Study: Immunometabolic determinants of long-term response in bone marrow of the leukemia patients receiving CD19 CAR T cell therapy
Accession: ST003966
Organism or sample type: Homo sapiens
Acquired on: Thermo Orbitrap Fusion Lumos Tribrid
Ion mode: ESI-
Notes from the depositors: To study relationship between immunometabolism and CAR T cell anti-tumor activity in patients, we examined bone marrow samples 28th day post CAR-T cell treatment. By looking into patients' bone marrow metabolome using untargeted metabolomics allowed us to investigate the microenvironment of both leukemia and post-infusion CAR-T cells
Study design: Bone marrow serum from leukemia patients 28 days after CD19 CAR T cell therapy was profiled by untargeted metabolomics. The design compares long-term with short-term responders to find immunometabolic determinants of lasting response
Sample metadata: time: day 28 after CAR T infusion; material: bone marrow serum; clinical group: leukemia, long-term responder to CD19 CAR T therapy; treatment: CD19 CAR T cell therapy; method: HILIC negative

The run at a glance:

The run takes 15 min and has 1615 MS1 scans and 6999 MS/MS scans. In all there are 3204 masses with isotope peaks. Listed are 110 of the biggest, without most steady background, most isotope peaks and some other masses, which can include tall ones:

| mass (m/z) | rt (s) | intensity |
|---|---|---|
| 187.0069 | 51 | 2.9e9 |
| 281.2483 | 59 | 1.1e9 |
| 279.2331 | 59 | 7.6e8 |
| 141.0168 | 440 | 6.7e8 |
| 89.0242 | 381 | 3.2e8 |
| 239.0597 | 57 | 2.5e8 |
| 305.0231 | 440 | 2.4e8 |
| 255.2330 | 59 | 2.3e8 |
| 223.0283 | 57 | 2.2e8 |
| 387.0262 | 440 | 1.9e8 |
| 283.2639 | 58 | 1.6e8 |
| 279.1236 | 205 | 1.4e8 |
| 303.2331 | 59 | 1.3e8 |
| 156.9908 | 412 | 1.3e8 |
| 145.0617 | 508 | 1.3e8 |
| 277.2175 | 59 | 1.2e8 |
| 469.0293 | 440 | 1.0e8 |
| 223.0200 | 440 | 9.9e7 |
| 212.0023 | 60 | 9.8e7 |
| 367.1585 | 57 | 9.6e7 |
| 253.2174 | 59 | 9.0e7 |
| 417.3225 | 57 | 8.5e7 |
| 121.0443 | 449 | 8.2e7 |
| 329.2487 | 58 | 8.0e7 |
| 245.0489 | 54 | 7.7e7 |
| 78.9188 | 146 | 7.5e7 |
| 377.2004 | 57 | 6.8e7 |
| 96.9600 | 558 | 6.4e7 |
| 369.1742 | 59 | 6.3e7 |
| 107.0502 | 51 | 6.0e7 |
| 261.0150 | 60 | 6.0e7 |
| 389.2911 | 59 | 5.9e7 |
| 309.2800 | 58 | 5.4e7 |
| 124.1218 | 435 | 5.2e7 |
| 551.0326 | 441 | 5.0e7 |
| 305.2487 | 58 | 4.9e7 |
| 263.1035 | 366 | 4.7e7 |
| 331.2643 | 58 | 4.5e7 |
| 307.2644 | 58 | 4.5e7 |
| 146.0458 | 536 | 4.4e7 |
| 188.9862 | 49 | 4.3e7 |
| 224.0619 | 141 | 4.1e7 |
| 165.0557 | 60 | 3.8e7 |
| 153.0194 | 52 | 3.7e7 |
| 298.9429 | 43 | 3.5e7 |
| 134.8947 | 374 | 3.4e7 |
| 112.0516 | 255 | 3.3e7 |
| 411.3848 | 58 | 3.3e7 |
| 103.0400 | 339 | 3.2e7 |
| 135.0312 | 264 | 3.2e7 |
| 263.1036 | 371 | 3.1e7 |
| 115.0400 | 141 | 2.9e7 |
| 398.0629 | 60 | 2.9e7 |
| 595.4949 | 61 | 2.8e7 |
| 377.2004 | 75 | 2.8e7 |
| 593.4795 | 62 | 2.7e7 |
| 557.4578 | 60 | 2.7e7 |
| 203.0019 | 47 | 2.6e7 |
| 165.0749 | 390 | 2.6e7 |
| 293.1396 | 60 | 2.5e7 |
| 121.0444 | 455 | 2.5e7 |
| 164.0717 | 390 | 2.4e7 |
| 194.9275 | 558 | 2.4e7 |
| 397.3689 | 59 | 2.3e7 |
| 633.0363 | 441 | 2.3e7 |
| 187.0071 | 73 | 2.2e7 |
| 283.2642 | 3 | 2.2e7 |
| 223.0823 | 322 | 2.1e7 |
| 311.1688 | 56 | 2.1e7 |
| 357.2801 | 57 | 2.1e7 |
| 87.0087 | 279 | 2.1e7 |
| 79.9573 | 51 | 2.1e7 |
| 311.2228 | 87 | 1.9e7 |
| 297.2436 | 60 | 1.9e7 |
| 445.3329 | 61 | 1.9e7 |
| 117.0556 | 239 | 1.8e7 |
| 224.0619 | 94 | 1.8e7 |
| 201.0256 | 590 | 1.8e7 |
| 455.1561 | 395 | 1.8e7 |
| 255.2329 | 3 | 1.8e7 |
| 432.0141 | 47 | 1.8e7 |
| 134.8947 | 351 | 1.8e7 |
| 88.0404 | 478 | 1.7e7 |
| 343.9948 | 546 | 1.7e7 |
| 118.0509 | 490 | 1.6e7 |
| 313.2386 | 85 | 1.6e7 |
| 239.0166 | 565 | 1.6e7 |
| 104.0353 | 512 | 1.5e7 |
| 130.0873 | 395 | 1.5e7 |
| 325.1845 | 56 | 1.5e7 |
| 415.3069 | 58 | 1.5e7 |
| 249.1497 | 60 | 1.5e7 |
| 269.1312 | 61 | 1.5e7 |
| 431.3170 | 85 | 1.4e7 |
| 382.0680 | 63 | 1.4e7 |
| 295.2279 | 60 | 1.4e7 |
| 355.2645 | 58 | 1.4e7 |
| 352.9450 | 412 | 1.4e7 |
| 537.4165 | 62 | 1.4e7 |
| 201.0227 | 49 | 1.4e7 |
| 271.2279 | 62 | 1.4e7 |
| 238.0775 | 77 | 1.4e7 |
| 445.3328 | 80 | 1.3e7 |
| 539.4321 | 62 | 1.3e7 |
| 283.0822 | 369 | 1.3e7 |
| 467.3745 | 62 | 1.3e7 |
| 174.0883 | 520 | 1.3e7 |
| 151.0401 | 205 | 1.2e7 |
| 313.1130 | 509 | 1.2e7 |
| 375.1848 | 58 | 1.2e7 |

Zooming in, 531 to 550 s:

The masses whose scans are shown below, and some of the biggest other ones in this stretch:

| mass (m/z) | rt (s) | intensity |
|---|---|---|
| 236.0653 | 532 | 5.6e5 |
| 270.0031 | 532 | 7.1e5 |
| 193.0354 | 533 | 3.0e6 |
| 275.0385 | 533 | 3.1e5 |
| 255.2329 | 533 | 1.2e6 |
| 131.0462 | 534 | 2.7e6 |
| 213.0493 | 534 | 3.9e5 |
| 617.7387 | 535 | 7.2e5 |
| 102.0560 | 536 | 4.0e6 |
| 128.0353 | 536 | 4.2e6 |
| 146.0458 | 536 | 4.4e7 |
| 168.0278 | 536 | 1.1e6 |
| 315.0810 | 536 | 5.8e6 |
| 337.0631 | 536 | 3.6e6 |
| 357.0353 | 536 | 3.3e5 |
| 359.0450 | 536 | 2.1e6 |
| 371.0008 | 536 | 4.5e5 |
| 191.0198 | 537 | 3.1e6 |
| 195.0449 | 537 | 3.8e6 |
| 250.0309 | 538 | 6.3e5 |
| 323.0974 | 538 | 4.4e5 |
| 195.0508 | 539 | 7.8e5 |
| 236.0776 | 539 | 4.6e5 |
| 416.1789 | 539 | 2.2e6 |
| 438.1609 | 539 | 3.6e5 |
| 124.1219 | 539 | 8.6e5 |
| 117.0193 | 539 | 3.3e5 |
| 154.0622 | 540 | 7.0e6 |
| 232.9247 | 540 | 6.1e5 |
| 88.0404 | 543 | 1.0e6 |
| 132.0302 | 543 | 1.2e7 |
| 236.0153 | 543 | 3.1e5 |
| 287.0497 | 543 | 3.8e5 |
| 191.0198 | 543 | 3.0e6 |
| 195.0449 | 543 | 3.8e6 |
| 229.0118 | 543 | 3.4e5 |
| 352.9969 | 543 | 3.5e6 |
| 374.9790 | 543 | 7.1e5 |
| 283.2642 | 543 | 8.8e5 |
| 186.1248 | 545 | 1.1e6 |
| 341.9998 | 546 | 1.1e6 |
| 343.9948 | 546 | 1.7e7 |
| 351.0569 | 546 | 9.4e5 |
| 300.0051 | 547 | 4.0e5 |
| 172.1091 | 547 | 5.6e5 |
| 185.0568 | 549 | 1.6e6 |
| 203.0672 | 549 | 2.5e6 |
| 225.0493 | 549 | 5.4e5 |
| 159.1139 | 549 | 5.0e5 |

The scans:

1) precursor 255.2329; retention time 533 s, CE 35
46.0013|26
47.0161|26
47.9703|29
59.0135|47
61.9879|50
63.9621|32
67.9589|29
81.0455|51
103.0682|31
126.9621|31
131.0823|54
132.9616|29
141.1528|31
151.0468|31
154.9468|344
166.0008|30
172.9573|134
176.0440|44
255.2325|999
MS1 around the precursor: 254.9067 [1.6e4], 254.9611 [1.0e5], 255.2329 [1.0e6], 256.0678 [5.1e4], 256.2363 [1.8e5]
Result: Ion formula C16H31O2-; adduct and structure open.

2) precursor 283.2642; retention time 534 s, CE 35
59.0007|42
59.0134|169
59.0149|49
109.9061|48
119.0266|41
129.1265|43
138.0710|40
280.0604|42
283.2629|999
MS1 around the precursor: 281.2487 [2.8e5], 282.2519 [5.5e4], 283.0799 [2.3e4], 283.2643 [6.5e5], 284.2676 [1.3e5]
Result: C18H35O2-; most likely C18H36O2 as [M-H]-. No structure assigned.

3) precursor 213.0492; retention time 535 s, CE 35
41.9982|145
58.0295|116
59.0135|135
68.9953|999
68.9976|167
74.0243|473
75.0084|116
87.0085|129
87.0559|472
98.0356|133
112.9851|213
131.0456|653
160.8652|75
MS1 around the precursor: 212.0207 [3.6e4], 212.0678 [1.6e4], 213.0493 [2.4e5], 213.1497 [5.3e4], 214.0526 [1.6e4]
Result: Tentatively Glutamine, NC(=O)CCC(N)C(=O)O (C5H10N2O3, [M-H+HCOONa]-). Another ion of the same compound would help confirm this.
Annotated peaks: 41.9982 CNO- (loss of C5H10NNaO4) | 58.0295 C2H4NO- (loss of C4H6NNaO4) | 59.0135 C2H3O2- (loss of C4H7N2NaO3) | 68.9953 CH2NaO2- (loss of C5H8N2O3) | 68.9976 C3HO2- (loss of C3H9N2NaO3) | 74.0243 C2H4NO2- (loss of C4H6NNaO3) | 75.0084 C2H3O3- (loss of C4H7N2NaO2) | 87.0085 C3H3O3- (loss of C3H7N2NaO2) | 87.0559 C3H7N2O- (loss of C3H3NaO4) | 112.9851 C2H2NaO4- (loss of C4H8N2O) | 131.0456 C4H7N2O3- (loss of C2H3NaO2)

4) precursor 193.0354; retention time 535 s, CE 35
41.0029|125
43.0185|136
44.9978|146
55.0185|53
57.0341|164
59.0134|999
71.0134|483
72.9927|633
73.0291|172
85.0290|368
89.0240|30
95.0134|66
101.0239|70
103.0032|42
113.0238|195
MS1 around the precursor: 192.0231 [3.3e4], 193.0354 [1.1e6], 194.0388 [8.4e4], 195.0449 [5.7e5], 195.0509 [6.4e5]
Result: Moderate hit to 2,3,4,5-tetrahydroxy-6-oxohexanoic acid, O=CC(O)C(O)C(O)C(O)C(=O)O; C6H10O7 as [M-H]-. The formula is firmer than the structure. Alternative with the same formula: Glucuronic acid (O=C(O)C1OC(O)C(O)C(O)C1O). Class: Organic oxygen compounds > Organooxygen compounds.
Annotated peaks: 41.0029 C2HO- (loss of C4H8O6) | 43.0185 C2H3O- (loss of C4H6O6) | 44.9978 CHO2- (loss of C5H8O5) | 55.0185 C3H3O- (loss of C3H6O6) | 57.0341 C3H5O- (loss of C3H4O6) | 59.0134 C2H3O2- (loss of C4H6O5) | 71.0134 C3H3O2- (loss of C3H6O5) | 72.9927 C2HO3- (loss of C4H8O4) | 73.0291 C3H5O2- (loss of C3H4O5) | 85.0290 C4H5O2- (loss of C2H4O5) | 89.0240 C3H5O3- (loss of C3H4O4) | 95.0134 C5H3O2- | 101.0239 C4H5O3- (loss of C2H4O4) | 103.0032 C3H3O4- (loss of C3H6O3) | 113.0238 C5H5O3- (loss of CH4O4)

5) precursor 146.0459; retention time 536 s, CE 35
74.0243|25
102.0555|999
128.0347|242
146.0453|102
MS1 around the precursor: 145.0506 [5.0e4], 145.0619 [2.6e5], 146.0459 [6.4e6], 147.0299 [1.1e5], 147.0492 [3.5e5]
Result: Ion formula C5H8NO4-; adduct and structure open. Class: Carboxylic acids and derivatives.
Annotated peaks: 102.0555 C4H8NO2- (loss of CO2) | 128.0347 C5H6NO3- (loss of H2O) | 146.0453 C5H8NO4- precursor

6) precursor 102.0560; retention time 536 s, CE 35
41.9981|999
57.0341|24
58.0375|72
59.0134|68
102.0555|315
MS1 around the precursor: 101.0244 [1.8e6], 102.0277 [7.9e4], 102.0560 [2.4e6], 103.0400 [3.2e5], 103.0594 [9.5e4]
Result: Elutes with scan 5, whose fragments include this mass, so it may be a piece formed before the scan. From this scan alone: Ion formula C4H8NO2-; adduct and structure open. May be an in-source fragment.
Annotated peaks: 41.9981 CNO- (loss of C3H8O) | 59.0134 C2H3O2- (loss of C2H5N) | 102.0555 C4H8NO2- precursor

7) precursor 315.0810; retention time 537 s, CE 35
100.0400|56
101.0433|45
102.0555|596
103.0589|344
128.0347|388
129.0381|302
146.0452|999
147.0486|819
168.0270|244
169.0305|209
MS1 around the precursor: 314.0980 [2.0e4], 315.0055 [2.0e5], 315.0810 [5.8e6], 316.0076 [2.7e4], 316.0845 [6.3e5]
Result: Comes out with scan 5, and the two masses fit one molecule, C5H9NO4, as [M-H]- there and [2M+Na-2H]- here. So this ion is probably C10H16N2NaO8-.
Annotated peaks: 100.0400 C4H6NO2- | 102.0555 C4H8NO2- | 128.0347 C5H6NO3- (loss of C5H10NNaO5) | 146.0452 C5H8NO4- (loss of C5H8NNaO4) | 168.0270 C5H7NNaO4- (loss of C5H9NO4)

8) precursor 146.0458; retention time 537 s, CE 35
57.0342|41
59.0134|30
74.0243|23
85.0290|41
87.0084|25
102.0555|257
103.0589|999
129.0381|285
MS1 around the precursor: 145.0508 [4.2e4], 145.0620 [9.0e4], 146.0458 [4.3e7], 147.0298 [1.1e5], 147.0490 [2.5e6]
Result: Ion formula C5H8NO4-; adduct and structure open. Much of the strong signal is not assigned to this ion.

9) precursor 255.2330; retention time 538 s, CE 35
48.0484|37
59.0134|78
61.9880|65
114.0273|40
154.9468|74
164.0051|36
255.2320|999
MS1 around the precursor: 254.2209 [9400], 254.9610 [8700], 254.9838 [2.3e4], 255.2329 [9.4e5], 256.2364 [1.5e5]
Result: Best ion formula, uncertain: C16H31O2-.

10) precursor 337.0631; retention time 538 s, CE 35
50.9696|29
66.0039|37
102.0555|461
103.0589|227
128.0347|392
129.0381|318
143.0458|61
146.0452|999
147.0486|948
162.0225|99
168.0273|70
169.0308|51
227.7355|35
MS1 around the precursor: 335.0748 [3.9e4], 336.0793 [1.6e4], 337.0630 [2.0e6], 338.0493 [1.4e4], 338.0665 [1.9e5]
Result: By mass alone: 146.0452 C5H8NO4-, 143.0458 C5H7N2O3-, 128.0347 C5H6NO3-, 102.0555 C4H8NO2-. No confident formula. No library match.

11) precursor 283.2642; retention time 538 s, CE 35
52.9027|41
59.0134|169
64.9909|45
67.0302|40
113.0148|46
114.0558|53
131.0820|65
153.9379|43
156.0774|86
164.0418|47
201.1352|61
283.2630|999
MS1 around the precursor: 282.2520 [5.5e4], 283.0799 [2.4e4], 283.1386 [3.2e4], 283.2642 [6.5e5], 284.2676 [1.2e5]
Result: C18H35O2-; most likely C18H36O2 as [M-H]-. No structure assigned.

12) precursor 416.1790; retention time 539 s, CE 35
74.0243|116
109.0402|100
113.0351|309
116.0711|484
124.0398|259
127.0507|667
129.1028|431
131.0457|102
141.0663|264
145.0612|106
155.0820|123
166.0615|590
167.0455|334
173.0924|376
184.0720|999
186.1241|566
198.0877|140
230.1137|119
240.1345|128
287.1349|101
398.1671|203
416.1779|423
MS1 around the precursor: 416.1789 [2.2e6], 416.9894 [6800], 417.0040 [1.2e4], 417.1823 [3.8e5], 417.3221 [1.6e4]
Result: C16H26N5O8-; most likely C16H27N5O8 as [M-H]-. No structure assigned. Class: Polypeptides.
Structure candidates for C16H27N5O8 [M-H]-, most likely first: CC(C)C(NC(=O)CNC(=O)CNC(=O)CNC(=O)C(N)CCC(=O)O)C(=O)O (in silico), p=14% | something else, p=86%
Annotated peaks: 74.0243 C2H4NO2- | 109.0402 C5H5N2O- | 113.0351 C4H5N2O2- | 116.0711 C5H10NO2- | 124.0398 C6H6NO2- | 127.0507 C5H7N2O2- | 129.1028 C6H13N2O- | 131.0457 C4H7N2O3- | 141.0663 C6H9N2O2- | 145.0612 C5H9N2O3- | 155.0820 C7H11N2O2- | 166.0615 C7H8N3O2- | 167.0455 C7H7N2O3- | 173.0924 C7H13N2O3- | 184.0720 C7H10N3O3- | 186.1241 C8H16N3O2- | 198.0877 C8H12N3O3- | 230.1137 C9H16N3O4- (loss of C7H10N2O4) | 240.1345 C11H18N3O3- (loss of C5H8N2O5) | 287.1349 C11H19N4O5- (loss of C5H7NO3) | 398.1671 C16H24N5O7- (loss of H2O) | 416.1779 C16H26N5O8- precursor

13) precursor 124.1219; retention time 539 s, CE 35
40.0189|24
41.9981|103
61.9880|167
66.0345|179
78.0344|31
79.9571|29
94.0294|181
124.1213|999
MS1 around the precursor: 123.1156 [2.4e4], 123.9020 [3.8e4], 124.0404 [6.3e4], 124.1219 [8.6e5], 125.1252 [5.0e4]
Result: No confident formula. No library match.

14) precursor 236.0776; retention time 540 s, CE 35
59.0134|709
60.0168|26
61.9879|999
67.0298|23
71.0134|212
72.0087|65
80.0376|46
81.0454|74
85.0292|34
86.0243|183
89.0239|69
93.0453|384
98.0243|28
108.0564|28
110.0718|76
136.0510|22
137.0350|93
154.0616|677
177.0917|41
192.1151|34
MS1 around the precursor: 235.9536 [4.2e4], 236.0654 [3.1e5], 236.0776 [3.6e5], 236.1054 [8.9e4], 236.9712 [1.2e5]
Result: Best ion formula, uncertain: C8H14NO7-. The spectrum may be mixed.
Annotated peaks: 59.0134 C2H3O2- (loss of C6H11NO5) | 71.0134 C3H3O2- (loss of C5H11NO5) | 72.0087 C2H2NO2- (loss of C6H12O5) | 86.0243 C3H4NO2- (loss of C5H10O5) | 89.0239 C3H5O3- (loss of C5H9NO4)

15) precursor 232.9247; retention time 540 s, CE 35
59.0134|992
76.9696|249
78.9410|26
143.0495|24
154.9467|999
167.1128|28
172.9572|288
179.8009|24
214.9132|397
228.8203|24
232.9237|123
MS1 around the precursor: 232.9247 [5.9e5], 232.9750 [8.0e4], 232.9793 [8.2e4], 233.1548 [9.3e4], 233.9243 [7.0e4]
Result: Likely inorganic or metal-containing ion.

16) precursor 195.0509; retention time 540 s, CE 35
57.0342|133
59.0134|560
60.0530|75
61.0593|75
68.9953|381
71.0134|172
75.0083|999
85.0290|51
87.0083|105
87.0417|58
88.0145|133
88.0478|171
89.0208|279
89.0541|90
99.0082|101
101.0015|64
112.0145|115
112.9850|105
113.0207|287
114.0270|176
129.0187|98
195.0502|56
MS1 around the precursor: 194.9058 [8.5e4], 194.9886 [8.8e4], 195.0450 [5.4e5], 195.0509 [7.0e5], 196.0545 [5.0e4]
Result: [M-H]- of C6H12O7; a weak lead is Gluconic acid, O=C(O)C(O)C(O)C(O)C(O)CO or something close to it. The spectrum may be mixed.
Structure candidates for C6H12O7 [M-H]-, most likely first: Gluconic acid, O=C(O)C(O)C(O)C(O)C(O)CO, p=37% | 1-(dioxiran-3-yl)pentane-1,2,3,4,5-pentol, OCC(O)C(O)C(O)C(O)C1OO1, p=7% | something else, p=56%
Annotated peaks: 57.0342 C3H5O- (loss of C3H6O6) | 59.0134 C2H3O2- (loss of C4H8O5) | 71.0134 C3H3O2- (loss of C3H8O5) | 75.0083 C2H3O3- (loss of C4H8O4) | 85.0290 C4H5O2- (loss of C2H6O5) | 87.0083 C3H3O3- (loss of C3H8O4) | 99.0082 C4H3O3- | 129.0187 C5H5O4- | 195.0502 C6H11O7- precursor

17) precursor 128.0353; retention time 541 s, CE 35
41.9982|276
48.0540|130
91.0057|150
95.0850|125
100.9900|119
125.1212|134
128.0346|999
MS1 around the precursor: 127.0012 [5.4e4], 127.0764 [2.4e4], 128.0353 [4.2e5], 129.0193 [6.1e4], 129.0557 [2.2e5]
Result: Comes out with scan 5, whose fragments include this mass, so it may be a piece broken off in the ion source. Without that clue: Ion formula C5H6NO3-; adduct and structure open.

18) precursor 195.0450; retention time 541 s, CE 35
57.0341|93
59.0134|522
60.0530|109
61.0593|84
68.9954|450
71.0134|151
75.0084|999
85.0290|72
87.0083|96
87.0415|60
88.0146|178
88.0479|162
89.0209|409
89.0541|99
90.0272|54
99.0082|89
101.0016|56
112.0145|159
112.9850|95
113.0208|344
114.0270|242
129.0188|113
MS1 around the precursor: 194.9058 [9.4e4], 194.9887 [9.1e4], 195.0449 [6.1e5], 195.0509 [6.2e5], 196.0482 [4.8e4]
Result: By mass alone: 87.0083 C3H3O3-, 85.0290 C4H5O2-, 75.0084 C2H3O3-, 71.0134 C3H3O2-, 59.0134 C2H3O2-, 57.0341 C3H5O-. No confident formula. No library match. The spectrum may be mixed.

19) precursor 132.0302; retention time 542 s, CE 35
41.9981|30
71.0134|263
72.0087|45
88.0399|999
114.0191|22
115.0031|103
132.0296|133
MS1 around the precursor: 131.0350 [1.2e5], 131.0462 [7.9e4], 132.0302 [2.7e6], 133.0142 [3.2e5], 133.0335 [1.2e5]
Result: C4H7NO4, seen as [M-H]-; assigned to Aspartic acid, NC(CC(=O)O)C(=O)O. Class: Carboxylic acids and derivatives.
Structure candidates for C4H7NO4 [M-H]-, most likely first: Aspartic acid, NC(CC(=O)O)C(=O)O, p=97% | something else, p=3%
Annotated peaks: 71.0134 C3H3O2- (loss of CH3NO2) | 72.0087 C2H2NO2- (loss of C2H4O2) | 88.0399 C3H6NO2- (loss of CO2) | 115.0031 C4H3O4- (loss of NH3) | 132.0296 C4H6NO4- precursor

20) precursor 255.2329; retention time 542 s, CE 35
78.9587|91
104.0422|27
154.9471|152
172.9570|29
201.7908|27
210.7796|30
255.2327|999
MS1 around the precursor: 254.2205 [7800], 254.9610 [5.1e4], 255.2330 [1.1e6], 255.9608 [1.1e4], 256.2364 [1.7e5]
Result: Ion formula C16H31O2-; adduct and structure open.

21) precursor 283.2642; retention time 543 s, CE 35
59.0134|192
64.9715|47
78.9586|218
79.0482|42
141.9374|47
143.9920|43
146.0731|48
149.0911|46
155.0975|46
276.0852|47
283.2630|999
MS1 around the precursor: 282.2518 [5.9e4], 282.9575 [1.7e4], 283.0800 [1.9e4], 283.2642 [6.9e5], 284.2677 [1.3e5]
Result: C18H35O2-; most likely C18H36O2 as [M-H]-. No structure assigned.

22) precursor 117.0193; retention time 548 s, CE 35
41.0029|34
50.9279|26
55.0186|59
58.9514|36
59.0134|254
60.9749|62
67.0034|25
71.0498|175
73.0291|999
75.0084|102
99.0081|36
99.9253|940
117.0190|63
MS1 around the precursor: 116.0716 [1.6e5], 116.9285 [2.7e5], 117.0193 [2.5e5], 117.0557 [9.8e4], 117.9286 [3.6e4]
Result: Ion formula C4H5O4-; adduct and structure open.
Annotated peaks: 55.0186 C3H3O- (loss of CH2O3) | 59.0134 C2H3O2- (loss of C2H2O2) | 73.0291 C3H5O2- (loss of CO2) | 75.0084 C2H3O3- (loss of C2H2O) | 117.0190 C4H5O4- precursor

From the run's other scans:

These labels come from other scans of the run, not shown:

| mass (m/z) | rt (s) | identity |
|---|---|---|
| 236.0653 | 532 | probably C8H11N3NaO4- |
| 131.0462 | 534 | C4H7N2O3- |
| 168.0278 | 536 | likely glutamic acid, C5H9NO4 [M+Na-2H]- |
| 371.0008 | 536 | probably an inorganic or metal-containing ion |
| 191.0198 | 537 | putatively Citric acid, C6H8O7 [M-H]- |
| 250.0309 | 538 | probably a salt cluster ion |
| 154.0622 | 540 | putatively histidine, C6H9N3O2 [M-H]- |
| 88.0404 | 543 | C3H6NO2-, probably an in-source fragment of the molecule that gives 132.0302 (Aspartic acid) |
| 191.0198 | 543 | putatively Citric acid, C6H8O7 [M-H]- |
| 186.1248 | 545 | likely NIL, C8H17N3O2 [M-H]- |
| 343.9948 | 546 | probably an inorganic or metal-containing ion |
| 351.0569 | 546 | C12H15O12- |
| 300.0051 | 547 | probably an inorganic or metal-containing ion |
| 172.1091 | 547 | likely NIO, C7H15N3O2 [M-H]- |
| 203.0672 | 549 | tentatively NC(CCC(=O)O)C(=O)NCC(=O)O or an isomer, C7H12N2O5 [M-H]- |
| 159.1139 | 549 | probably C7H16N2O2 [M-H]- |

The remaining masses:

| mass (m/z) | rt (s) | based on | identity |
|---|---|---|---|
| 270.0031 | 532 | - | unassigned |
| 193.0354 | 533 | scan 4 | tentatively 2,3,4,5-tetrahydroxy-6-oxohexanoic acid or an isomer, C6H10O7 [M-H]- |
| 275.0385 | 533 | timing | probably [M-H+CH3COONa]- of the molecule that gives 193.0354 (tentatively 2,3,4,5-tetrahydroxy-6-oxohexanoic acid or an isomer) |
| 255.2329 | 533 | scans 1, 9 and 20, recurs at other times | probably C16H31O2- (perhaps background, or a peak's tail) |
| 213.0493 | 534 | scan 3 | tentatively Glutamine, C5H10N2O3 [M-H+HCOONa]- |
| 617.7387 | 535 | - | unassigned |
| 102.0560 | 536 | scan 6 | C4H8NO2- |
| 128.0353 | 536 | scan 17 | probably C5H6NO3- |
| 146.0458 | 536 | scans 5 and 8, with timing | probably [M-H]- of the molecule that gives 168.0278 (likely glutamic acid) |
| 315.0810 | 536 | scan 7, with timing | probably [2M+Na-2H]- of the molecule that gives 168.0278 (likely glutamic acid) |
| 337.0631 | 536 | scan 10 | unassigned |
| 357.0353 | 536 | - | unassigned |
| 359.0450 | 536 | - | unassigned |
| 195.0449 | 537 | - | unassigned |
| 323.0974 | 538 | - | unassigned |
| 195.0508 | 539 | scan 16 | tentatively Gluconic acid or an isomer, C6H12O7 [M-H]- (the spectrum may be mixed) |
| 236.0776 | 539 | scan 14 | tentatively C8H14NO7- (the spectrum may be mixed) |
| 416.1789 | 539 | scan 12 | probably C16H27N5O8 [M-H]- |
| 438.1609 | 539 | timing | probably [M+Na-2H]- of the molecule that gives 416.1789 (C16H27N5O8) |
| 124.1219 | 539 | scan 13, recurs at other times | unassigned (perhaps background, or a peak's tail) |
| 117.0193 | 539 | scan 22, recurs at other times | C4H5O4- (perhaps background, or a peak's tail) |
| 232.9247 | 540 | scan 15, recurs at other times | probably an inorganic or metal-containing ion (perhaps background, or a peak's tail) |
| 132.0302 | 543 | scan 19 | Aspartic acid, C4H7NO4 [M-H]- |
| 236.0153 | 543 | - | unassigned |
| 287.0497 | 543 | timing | probably [2M+Na-2H]- of the molecule that gives 132.0302 (Aspartic acid) |
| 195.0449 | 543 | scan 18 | unassigned |
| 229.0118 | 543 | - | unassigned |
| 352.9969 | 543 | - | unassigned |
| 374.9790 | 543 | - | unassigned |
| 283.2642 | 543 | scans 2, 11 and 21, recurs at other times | probably C18H36O2 [M-H]- (perhaps background, or a peak's tail) |
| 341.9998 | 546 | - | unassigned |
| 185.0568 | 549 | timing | probably [M-H-H2O]- of the molecule that gives 203.0672 (tentatively NC(CCC(=O)O)C(=O)NCC(=O)O or an isomer) |
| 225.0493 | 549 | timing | probably [M+Na-2H]- of the molecule that gives 203.0672 (tentatively NC(CCC(=O)O)C(=O)NCC(=O)O or an isomer) |

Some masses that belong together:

- At 533 s, 2 masses probably come from one molecule, tentatively 2,3,4,5-tetrahydroxy-6-oxohexanoic acid or an isomer (C6H10O7): 193.0354 [M-H]- and 275.0385 [M-H+CH3COONa]-.
- At 536 s, 3 masses probably come from one molecule, likely glutamic acid (C5H9NO4): 168.0278 [M+Na-2H]-, 146.0458 [M-H]- and 315.0810 [2M+Na-2H]-.
- At 539 s, 2 masses probably come from one molecule, C16H27N5O8: 416.1789 [M-H]- and 438.1609 [M+Na-2H]-.
- At 543 s, 3 masses probably come from one molecule, Aspartic acid (C4H7NO4): 132.0302 [M-H]-, 287.0497 [2M+Na-2H]- and 88.0404 fragment.
- At 549 s, 3 masses probably come from one molecule, tentatively NC(CCC(=O)O)C(=O)NCC(=O)O or an isomer (C7H12N2O5): 203.0672 [M-H]-, 225.0493 [M+Na-2H]- and 185.0568 [M-H-H2O]-.